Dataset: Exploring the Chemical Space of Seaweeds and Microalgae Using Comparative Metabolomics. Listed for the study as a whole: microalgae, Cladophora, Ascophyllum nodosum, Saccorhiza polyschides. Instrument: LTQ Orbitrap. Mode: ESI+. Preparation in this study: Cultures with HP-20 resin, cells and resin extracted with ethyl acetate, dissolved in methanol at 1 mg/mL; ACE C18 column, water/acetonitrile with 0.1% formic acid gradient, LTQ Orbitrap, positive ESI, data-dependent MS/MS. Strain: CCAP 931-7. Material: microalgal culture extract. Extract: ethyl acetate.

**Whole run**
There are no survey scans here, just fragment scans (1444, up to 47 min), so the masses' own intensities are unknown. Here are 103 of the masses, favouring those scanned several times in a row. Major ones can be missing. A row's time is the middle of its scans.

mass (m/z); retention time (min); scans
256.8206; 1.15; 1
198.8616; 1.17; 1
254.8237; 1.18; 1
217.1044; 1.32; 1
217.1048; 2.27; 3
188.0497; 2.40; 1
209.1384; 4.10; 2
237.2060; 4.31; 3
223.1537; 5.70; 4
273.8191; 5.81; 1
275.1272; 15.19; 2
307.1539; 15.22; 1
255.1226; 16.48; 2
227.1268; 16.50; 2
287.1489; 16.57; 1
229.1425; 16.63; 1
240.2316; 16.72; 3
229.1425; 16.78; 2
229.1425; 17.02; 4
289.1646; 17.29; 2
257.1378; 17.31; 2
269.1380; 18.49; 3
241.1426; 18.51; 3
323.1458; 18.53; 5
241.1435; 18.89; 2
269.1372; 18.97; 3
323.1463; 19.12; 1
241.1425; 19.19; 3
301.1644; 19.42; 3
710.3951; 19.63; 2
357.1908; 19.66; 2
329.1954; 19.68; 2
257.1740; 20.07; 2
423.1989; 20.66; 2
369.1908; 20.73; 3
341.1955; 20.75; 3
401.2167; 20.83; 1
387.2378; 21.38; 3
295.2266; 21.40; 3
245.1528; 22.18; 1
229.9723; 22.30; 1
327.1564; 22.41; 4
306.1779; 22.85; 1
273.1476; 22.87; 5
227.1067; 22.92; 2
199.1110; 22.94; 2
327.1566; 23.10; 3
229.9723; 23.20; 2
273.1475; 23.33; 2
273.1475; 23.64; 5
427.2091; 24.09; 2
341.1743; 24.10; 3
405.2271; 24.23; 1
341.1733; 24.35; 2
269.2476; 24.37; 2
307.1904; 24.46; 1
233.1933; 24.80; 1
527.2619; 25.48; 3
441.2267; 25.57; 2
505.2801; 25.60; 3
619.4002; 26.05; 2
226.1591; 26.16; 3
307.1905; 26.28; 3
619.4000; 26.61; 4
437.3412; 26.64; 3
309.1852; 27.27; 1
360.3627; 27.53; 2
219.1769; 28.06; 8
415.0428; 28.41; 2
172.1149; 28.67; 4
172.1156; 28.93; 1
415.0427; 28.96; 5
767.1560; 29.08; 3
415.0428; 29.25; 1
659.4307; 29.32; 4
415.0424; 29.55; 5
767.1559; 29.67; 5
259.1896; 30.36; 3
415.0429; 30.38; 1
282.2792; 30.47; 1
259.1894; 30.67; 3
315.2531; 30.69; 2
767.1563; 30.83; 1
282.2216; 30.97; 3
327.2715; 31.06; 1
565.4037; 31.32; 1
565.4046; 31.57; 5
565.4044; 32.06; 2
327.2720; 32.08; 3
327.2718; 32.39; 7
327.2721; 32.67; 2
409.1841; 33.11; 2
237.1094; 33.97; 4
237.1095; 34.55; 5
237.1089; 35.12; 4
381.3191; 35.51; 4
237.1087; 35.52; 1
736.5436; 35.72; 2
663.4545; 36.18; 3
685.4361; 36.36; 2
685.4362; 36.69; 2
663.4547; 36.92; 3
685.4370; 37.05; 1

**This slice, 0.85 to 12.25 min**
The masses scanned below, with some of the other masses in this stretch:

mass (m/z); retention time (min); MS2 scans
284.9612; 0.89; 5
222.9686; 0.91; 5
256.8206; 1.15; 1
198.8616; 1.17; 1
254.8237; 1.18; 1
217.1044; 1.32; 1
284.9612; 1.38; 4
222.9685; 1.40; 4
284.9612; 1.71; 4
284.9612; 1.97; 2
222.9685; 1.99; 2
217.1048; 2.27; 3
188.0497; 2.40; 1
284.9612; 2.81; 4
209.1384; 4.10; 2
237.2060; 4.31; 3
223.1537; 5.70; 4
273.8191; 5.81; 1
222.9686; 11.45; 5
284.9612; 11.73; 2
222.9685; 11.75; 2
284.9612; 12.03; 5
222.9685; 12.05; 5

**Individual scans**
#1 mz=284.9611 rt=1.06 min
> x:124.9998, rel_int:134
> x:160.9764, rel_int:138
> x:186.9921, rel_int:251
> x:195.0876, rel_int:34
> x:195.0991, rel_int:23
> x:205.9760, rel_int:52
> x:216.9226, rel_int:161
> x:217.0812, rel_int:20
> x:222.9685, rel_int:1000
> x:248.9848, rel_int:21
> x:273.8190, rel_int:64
Tris(2-chloroethyl) phosphate, C6H12Cl3O4P, [M+H]+, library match (level 2). SMILES O=P(OCCCl)(OCCCl)OCCCl. Compound class: Organic acids and derivatives > Organic phosphoric acids and derivatives.
Peak assignments:
  248.9848 C6H12Cl2O4P+ loss of HCl

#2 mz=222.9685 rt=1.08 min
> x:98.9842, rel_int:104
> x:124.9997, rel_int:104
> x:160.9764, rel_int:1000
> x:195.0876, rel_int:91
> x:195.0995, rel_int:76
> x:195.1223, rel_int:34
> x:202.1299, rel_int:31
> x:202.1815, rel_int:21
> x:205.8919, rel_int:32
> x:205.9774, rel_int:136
The ion is C4H10Cl2O4P+. Possibly formed in the source. Confidence 0.95.

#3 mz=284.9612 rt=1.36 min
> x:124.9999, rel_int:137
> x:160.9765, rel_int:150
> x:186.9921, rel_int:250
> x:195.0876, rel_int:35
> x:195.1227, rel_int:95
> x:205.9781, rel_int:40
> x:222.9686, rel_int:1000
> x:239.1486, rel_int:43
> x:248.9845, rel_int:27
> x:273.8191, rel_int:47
Putatively Tris(2-chloroethyl) phosphate (C6H12Cl3O4P, [M+H]+): O=P(OCCCl)(OCCCl)OCCCl.
Peak assignments:
  248.9845 C6H12Cl2O4P+ loss of HCl

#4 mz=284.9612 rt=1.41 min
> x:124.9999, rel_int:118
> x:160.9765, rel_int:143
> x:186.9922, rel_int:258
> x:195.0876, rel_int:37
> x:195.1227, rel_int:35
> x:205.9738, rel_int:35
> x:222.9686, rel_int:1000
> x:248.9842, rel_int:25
C6H12Cl3O4P, seen as [M+H]+. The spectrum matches Tris(2-chloroethyl) phosphate, O=P(OCCCl)(OCCCl)OCCCl (MSI level 2).
Peak assignments:
  248.9842 C6H12Cl2O4P+ loss of HCl

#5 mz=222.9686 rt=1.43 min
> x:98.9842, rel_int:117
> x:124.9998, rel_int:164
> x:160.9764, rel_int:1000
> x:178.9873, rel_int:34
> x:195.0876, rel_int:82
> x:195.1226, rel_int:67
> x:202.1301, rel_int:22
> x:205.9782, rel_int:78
The ion is C4H10Cl2O4P+. Possibly formed in the source. Confidence 0.95.

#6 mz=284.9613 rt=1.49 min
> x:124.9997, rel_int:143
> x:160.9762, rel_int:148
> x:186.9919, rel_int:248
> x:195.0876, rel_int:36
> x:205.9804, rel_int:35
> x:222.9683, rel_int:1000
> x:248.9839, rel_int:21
Putatively Tris(2-chloroethyl) phosphate (C6H12Cl3O4P, [M+H]+): O=P(OCCCl)(OCCCl)OCCCl.
Peak assignments:
  248.9839 C6H12Cl2O4P+ loss of HCl

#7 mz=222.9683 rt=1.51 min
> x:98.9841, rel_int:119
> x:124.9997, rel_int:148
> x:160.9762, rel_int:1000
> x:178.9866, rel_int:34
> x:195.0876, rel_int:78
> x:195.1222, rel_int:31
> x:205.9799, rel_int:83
The ion is C4H10Cl2O4P+. Possibly formed in the source. Confidence 0.95.

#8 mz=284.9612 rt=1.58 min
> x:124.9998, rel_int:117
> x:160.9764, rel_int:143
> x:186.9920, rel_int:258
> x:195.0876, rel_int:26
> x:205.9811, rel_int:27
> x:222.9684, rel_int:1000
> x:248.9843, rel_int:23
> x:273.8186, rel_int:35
Neutral formula C6H12Cl3O4P ([M+H]+); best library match Tris(2-chloroethyl) phosphate, SMILES O=P(OCCCl)(OCCCl)OCCCl. Compound class: Organic acids and derivatives > Organic phosphoric acids and derivatives.
Peak assignments:
  248.9843 C6H12Cl2O4P+ loss of HCl

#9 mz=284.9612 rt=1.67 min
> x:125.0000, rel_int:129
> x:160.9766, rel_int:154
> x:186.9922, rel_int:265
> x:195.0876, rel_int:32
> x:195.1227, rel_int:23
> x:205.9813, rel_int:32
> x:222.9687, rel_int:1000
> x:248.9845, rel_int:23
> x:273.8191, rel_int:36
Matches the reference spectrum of Tris(2-chloroethyl) phosphate. Formula C6H12Cl3O4P, ion [M+H]+, structure O=P(OCCCl)(OCCCl)OCCCl. (Organic acids and derivatives > Organic phosphoric acids and derivatives).
Peak assignments:
  248.9845 C6H12Cl2O4P+ loss of HCl

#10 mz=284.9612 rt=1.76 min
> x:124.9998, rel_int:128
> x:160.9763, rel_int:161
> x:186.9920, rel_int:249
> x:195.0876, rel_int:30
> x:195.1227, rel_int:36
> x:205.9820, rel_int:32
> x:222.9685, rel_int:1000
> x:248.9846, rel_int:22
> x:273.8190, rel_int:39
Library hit: Tris(2-chloroethyl) phosphate; C6H12Cl3O4P; [M+H]+; O=P(OCCCl)(OCCCl)OCCCl.
Peak assignments:
  248.9846 C6H12Cl2O4P+ loss of HCl

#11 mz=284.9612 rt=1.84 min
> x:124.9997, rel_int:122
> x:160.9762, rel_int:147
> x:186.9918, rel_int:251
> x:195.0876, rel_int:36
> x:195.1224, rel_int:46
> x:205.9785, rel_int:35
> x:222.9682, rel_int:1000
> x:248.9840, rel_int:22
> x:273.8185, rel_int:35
C6H12Cl3O4P, seen as [M+H]+. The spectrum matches Tris(2-chloroethyl) phosphate, C(Cl)COP(=O)(OCCCl)OCCCl (MSI level 2). Compound class: Organic acids and derivatives > Organic phosphoric acids and derivatives.
Peak assignments:
  248.9840 C6H12Cl2O4P+ loss of HCl

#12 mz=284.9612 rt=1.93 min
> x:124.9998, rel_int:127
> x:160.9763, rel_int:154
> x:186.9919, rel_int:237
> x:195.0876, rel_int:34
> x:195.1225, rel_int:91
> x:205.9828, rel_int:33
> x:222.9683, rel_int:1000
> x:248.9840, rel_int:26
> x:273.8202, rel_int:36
Level 2: Tris(2-chloroethyl) phosphate | C6H12Cl3O4P | [M+H]+ | O(CCCl)P(=O)(OCCCl)OCCCl. Class: Organic phosphoric acids and derivatives.
Peak assignments:
  248.9840 C6H12Cl2O4P+ loss of HCl

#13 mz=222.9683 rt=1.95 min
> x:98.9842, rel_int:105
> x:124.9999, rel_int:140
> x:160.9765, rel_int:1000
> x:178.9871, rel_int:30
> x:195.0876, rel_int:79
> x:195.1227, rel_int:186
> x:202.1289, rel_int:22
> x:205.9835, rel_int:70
The ion is C4H10Cl2O4P+. Possibly formed in the source. Confidence 0.95.

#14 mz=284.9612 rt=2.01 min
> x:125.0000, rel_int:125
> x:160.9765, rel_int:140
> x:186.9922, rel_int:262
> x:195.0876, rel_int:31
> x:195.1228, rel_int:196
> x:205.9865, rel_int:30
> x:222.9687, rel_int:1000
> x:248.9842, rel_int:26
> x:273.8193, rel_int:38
[M+H]+, C6H12Cl3O4P, O=P(OCCCl)(OCCCl)OCCCl, Tris(2-chloroethyl) phosphate [level 2].
Peak assignments:
  248.9842 C6H12Cl2O4P+ loss of HCl

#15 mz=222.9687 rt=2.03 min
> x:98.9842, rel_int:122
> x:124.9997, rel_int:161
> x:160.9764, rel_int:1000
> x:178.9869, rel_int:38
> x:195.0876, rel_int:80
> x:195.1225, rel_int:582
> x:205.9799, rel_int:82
The ion is C4H10Cl2O4P+. Possibly formed in the source. Confidence 0.95.

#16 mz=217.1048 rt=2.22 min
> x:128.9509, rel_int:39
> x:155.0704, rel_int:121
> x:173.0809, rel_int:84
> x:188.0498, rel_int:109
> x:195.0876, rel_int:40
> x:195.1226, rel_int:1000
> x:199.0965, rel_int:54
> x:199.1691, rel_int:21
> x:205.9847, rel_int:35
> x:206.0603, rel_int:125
By mass alone: 173.0809 C8H13O4+.

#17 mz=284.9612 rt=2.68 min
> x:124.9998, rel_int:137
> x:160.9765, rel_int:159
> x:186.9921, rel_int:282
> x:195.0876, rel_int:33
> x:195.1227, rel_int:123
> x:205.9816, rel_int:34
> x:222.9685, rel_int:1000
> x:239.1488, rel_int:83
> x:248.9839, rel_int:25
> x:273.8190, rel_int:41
Level 2: Tris(2-chloroethyl) phosphate | C6H12Cl3O4P | [M+H]+ | O=P(OCCCl)(OCCCl)OCCCl. Compound class: Organic acids and derivatives > Organic phosphoric acids and derivatives.
Peak assignments:
  248.9839 C6H12Cl2O4P+ loss of HCl

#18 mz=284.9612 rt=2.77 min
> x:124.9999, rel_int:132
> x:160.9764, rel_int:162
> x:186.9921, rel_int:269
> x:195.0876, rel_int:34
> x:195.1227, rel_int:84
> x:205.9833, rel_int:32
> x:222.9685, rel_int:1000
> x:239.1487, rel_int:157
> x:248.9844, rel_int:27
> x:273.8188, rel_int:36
[M+H]+ of Tris(2-chloroethyl) phosphate (C6H12Cl3O4P); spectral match. O=P(OCCCl)(OCCCl)OCCCl No standard was run, so an isomer is possible.
Peak assignments:
  248.9844 C6H12Cl2O4P+ loss of HCl

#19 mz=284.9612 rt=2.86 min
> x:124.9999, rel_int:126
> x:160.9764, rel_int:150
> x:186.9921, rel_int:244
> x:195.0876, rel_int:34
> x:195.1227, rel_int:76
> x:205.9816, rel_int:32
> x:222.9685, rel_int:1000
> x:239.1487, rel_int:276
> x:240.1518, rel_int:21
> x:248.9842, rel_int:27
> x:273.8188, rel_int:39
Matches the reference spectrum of Tris(2-chloroethyl) phosphate. Formula C6H12Cl3O4P, ion [M+H]+, structure O(CCCl)P(=O)(OCCCl)OCCCl. (Organic acids and derivatives > Organic phosphoric acids and derivatives).
Peak assignments:
  248.9842 C6H12Cl2O4P+ loss of HCl

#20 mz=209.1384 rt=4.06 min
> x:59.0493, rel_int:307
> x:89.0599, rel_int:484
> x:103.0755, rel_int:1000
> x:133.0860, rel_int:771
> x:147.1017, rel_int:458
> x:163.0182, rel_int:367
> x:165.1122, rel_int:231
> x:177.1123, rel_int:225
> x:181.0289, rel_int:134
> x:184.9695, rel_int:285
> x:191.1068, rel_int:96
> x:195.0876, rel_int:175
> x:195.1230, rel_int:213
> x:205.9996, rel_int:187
C9H21O5+; most likely C9H20O5 as [M+H]+. No structure assigned. Confidence 0.99. Likely class: Organooxygen compounds.
Peak assignments:
  195.1230 C8H19O5+ loss of CH2
  177.1123 C8H17O4+ loss of CH4O
  165.1122 C7H17O4+ loss of C2H4O
  147.1017 C7H15O3+ loss of C2H6O2
  133.0860 C6H13O3+ loss of C3H8O2
  103.0755 C5H11O2+
  89.0599 C4H9O2+
  59.0493 C3H7O+
Structure candidates for C9H20O5 [M+H]+, most likely first:
  COCCOCCOCCOCCO (47%)
  something else (53%)

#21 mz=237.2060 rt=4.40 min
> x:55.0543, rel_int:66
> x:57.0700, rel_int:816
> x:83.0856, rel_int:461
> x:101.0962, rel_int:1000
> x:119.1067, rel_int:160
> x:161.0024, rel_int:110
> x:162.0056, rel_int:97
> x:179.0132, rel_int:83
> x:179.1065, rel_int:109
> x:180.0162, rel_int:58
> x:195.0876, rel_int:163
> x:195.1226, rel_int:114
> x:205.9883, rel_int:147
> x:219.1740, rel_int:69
The ion is C12H29O4+. Confidence 0.97. Likely class: Organooxygen compounds.
Peak assignments:
  119.1067 C6H15O2+
  101.0962 C6H13O+
  83.0856 C6H11+
  57.0700 C4H9+
  55.0543 C4H7+

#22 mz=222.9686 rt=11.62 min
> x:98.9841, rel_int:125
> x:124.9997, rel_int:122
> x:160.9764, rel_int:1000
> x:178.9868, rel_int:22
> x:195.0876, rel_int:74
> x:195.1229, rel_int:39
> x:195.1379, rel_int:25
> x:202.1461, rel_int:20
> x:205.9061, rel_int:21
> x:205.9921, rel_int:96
The ion is C4H10Cl2O4P+. Possibly formed in the source. Confidence 0.95.

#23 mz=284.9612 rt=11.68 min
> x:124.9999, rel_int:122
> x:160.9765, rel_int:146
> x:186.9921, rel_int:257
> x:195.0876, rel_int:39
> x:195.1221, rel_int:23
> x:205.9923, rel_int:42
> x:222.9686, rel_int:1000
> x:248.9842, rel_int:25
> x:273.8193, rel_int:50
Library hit: Tris(2-chloroethyl) phosphate; C6H12Cl3O4P; [M+H]+; O=P(OCCCl)(OCCCl)OCCCl. Compound class: Organic acids and derivatives > Organic phosphoric acids and derivatives.
Peak assignments:
  248.9842 C6H12Cl2O4P+ loss of HCl

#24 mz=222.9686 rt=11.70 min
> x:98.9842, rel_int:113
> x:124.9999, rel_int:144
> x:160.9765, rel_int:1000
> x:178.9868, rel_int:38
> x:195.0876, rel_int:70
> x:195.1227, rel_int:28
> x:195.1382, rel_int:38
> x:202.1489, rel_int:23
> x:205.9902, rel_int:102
The ion is C4H10Cl2O4P+. Possibly formed in the source. Confidence 0.95.

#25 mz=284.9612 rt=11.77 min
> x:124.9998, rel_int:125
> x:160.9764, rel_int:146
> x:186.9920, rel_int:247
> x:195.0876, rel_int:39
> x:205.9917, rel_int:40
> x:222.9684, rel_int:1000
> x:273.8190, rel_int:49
Putatively Tris(2-chloroethyl) phosphate (C6H12Cl3O4P, [M+H]+): O=P(OCCCl)(OCCCl)OCCCl

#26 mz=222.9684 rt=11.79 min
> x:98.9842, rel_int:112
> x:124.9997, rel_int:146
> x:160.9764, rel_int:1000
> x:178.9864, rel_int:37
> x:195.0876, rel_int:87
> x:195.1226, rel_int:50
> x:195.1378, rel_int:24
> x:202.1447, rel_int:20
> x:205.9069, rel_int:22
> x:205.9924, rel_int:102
The ion is C4H10Cl2O4P+. Possibly formed in the source. Confidence 0.95.

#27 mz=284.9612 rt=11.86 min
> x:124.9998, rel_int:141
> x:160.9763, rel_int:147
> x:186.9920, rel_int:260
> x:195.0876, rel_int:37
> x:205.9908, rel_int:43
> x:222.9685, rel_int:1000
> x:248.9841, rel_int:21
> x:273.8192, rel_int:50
Putatively Tris(2-chloroethyl) phosphate (C6H12Cl3O4P, [M+H]+): O=P(OCCCl)(OCCCl)OCCCl. Belongs to Organic acids and derivatives > Organic phosphoric acids and derivatives.
Peak assignments:
  248.9841 C6H12Cl2O4P+ loss of HCl

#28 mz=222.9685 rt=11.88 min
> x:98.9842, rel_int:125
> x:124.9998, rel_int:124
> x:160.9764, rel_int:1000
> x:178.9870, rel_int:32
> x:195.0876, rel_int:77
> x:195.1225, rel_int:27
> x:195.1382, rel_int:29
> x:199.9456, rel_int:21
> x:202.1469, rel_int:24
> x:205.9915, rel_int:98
The ion is C4H10Cl2O4P+. Possibly formed in the source. Confidence 0.95.

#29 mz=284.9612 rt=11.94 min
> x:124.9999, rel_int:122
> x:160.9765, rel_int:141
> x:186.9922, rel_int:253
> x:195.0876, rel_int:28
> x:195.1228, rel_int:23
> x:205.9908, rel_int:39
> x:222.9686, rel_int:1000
Neutral formula C6H12Cl3O4P ([M+H]+); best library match Tris(2-chloroethyl) phosphate, SMILES P(=O)(OCCCl)(OCCCl)OCCCl.

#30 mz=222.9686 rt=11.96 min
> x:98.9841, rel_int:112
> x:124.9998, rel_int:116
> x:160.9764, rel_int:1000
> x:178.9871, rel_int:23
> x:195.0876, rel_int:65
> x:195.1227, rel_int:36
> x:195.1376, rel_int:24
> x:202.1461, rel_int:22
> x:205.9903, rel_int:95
The ion is C4H10Cl2O4P+. Possibly formed in the source. Confidence 0.95.

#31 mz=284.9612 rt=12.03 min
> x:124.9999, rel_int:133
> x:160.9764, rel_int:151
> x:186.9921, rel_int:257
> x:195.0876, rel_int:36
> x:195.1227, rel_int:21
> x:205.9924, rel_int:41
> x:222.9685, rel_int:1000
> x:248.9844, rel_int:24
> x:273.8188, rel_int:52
[M+H]+, C6H12Cl3O4P, O=P(OCCCl)(OCCCl)OCCCl, Tris(2-chloroethyl) phosphate [level 2].
Peak assignments:
  248.9844 C6H12Cl2O4P+ loss of HCl

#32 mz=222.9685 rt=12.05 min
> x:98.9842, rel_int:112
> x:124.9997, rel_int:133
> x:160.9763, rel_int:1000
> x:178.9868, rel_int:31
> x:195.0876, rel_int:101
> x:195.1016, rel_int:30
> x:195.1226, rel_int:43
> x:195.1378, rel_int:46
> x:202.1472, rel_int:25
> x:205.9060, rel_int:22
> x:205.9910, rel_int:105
The ion is C4H10Cl2O4P+. Possibly formed in the source. Confidence 0.95.

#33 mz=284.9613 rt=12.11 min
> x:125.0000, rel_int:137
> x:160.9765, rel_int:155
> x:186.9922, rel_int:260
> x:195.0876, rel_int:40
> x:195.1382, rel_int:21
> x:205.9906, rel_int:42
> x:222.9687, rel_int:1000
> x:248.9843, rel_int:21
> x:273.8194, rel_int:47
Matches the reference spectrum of Tris(2-chloroethyl) phosphate. Formula C6H12Cl3O4P, ion [M+H]+, structure O=P(OCCCl)(OCCCl)OCCCl.
Peak assignments:
  248.9843 C6H12Cl2O4P+ loss of HCl

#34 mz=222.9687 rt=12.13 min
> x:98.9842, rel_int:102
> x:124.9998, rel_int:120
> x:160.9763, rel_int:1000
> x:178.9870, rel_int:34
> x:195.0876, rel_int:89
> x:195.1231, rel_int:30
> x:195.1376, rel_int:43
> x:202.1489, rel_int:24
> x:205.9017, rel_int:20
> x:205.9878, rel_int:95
The ion is C4H10Cl2O4P+. Possibly formed in the source. Confidence 0.95.

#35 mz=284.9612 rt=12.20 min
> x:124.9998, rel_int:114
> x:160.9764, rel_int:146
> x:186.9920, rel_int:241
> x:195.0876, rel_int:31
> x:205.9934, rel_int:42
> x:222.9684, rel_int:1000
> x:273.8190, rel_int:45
[M+H]+, C6H12Cl3O4P, O=P(OCCCl)(OCCCl)OCCCl, Tris(2-chloroethyl) phosphate [level 2]. Belongs to Organic acids and derivatives > Organic phosphoric acids and derivatives.

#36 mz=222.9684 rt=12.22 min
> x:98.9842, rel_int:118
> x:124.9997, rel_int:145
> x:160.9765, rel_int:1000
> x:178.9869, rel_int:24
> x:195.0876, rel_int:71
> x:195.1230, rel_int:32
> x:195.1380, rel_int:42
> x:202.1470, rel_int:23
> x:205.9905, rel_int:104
The ion is C4H10Cl2O4P+. Possibly formed in the source. Confidence 0.95.

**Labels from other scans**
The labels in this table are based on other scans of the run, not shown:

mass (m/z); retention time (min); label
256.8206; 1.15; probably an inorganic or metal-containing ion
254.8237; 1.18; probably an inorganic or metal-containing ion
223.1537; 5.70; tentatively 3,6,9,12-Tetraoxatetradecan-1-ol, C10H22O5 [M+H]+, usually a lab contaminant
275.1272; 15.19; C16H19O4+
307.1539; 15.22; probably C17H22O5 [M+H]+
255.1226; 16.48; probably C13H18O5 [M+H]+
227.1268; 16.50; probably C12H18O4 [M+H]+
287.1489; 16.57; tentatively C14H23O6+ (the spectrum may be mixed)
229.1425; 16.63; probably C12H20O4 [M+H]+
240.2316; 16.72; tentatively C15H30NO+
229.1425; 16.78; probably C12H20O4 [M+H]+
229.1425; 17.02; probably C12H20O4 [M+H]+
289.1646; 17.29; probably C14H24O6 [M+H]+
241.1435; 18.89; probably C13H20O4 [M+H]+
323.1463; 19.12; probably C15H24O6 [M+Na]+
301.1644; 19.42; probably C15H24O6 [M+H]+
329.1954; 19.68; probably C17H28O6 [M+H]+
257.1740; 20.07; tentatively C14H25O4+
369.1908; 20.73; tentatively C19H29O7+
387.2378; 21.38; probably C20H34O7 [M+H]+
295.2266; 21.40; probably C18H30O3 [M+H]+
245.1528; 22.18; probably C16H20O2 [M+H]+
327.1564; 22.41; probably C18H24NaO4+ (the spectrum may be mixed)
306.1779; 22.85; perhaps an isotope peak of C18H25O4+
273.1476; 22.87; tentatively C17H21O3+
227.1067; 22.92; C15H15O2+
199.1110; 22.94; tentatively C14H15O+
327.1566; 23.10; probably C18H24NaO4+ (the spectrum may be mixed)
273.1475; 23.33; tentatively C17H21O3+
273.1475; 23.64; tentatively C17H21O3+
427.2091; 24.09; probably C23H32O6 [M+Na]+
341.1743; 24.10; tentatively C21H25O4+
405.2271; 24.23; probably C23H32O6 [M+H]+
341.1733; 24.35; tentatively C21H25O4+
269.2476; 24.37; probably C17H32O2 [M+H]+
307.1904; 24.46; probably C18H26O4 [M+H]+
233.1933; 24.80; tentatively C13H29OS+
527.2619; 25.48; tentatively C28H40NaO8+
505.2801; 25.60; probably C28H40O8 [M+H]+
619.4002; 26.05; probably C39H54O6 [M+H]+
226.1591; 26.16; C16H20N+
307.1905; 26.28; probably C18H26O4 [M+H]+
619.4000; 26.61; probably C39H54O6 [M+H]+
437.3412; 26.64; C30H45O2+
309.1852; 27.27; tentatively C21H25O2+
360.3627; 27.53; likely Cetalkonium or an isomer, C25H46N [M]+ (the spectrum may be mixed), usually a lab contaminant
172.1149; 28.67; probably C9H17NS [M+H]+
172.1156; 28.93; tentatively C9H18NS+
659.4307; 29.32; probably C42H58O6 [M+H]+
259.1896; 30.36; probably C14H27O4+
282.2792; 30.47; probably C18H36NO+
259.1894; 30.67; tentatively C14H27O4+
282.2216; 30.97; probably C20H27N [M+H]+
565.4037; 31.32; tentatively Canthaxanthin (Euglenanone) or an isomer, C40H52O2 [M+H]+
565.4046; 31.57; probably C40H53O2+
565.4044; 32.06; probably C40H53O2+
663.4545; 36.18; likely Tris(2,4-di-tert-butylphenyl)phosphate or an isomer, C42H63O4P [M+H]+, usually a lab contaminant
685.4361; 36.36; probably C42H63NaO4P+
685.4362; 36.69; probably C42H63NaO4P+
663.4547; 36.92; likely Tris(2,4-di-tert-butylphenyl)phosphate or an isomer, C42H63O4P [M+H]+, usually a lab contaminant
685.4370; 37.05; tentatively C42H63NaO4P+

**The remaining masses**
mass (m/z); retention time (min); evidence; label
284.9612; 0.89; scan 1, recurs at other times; putatively Tris(2-chloroethyl) phosphate, C6H12Cl3O4P [M+H]+, usually a lab contaminant (perhaps background, or a peak's tail)
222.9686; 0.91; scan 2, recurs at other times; probably C4H10Cl2O4P+ (perhaps background, or a peak's tail)
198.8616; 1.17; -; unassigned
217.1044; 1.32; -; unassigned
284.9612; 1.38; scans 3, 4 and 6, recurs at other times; putatively Tris(2-chloroethyl) phosphate, C6H12Cl3O4P [M+H]+, usually a lab contaminant (perhaps background, or a peak's tail)
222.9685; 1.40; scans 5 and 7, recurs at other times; probably C4H10Cl2O4P+ (perhaps background, or a peak's tail)
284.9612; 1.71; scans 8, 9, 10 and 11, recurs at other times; putatively Tris(2-chloroethyl) phosphate, C6H12Cl3O4P [M+H]+, usually a lab contaminant (perhaps background, or a peak's tail)
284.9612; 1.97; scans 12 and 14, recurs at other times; putatively Tris(2-chloroethyl) phosphate, C6H12Cl3O4P [M+H]+, usually a lab contaminant (perhaps background, or a peak's tail)
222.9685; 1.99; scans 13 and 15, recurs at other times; probably C4H10Cl2O4P+ (perhaps background, or a peak's tail)
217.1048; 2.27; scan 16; unassigned
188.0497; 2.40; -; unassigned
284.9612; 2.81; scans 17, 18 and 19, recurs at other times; putatively Tris(2-chloroethyl) phosphate, C6H12Cl3O4P [M+H]+, usually a lab contaminant (perhaps background, or a peak's tail)
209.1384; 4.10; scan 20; probably C9H20O5 [M+H]+
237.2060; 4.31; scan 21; C12H29O4+
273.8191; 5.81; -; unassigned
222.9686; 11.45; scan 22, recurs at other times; probably C4H10Cl2O4P+ (perhaps background, or a peak's tail)
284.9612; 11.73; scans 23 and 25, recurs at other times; putatively Tris(2-chloroethyl) phosphate, C6H12Cl3O4P [M+H]+, usually a lab contaminant (perhaps background, or a peak's tail)
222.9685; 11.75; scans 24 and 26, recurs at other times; probably C4H10Cl2O4P+ (perhaps background, or a peak's tail)
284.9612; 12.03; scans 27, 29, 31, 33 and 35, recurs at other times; putatively Tris(2-chloroethyl) phosphate, C6H12Cl3O4P [M+H]+, usually a lab contaminant (perhaps background, or a peak's tail)
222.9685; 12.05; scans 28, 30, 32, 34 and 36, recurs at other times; probably C4H10Cl2O4P+ (perhaps background, or a peak's tail)
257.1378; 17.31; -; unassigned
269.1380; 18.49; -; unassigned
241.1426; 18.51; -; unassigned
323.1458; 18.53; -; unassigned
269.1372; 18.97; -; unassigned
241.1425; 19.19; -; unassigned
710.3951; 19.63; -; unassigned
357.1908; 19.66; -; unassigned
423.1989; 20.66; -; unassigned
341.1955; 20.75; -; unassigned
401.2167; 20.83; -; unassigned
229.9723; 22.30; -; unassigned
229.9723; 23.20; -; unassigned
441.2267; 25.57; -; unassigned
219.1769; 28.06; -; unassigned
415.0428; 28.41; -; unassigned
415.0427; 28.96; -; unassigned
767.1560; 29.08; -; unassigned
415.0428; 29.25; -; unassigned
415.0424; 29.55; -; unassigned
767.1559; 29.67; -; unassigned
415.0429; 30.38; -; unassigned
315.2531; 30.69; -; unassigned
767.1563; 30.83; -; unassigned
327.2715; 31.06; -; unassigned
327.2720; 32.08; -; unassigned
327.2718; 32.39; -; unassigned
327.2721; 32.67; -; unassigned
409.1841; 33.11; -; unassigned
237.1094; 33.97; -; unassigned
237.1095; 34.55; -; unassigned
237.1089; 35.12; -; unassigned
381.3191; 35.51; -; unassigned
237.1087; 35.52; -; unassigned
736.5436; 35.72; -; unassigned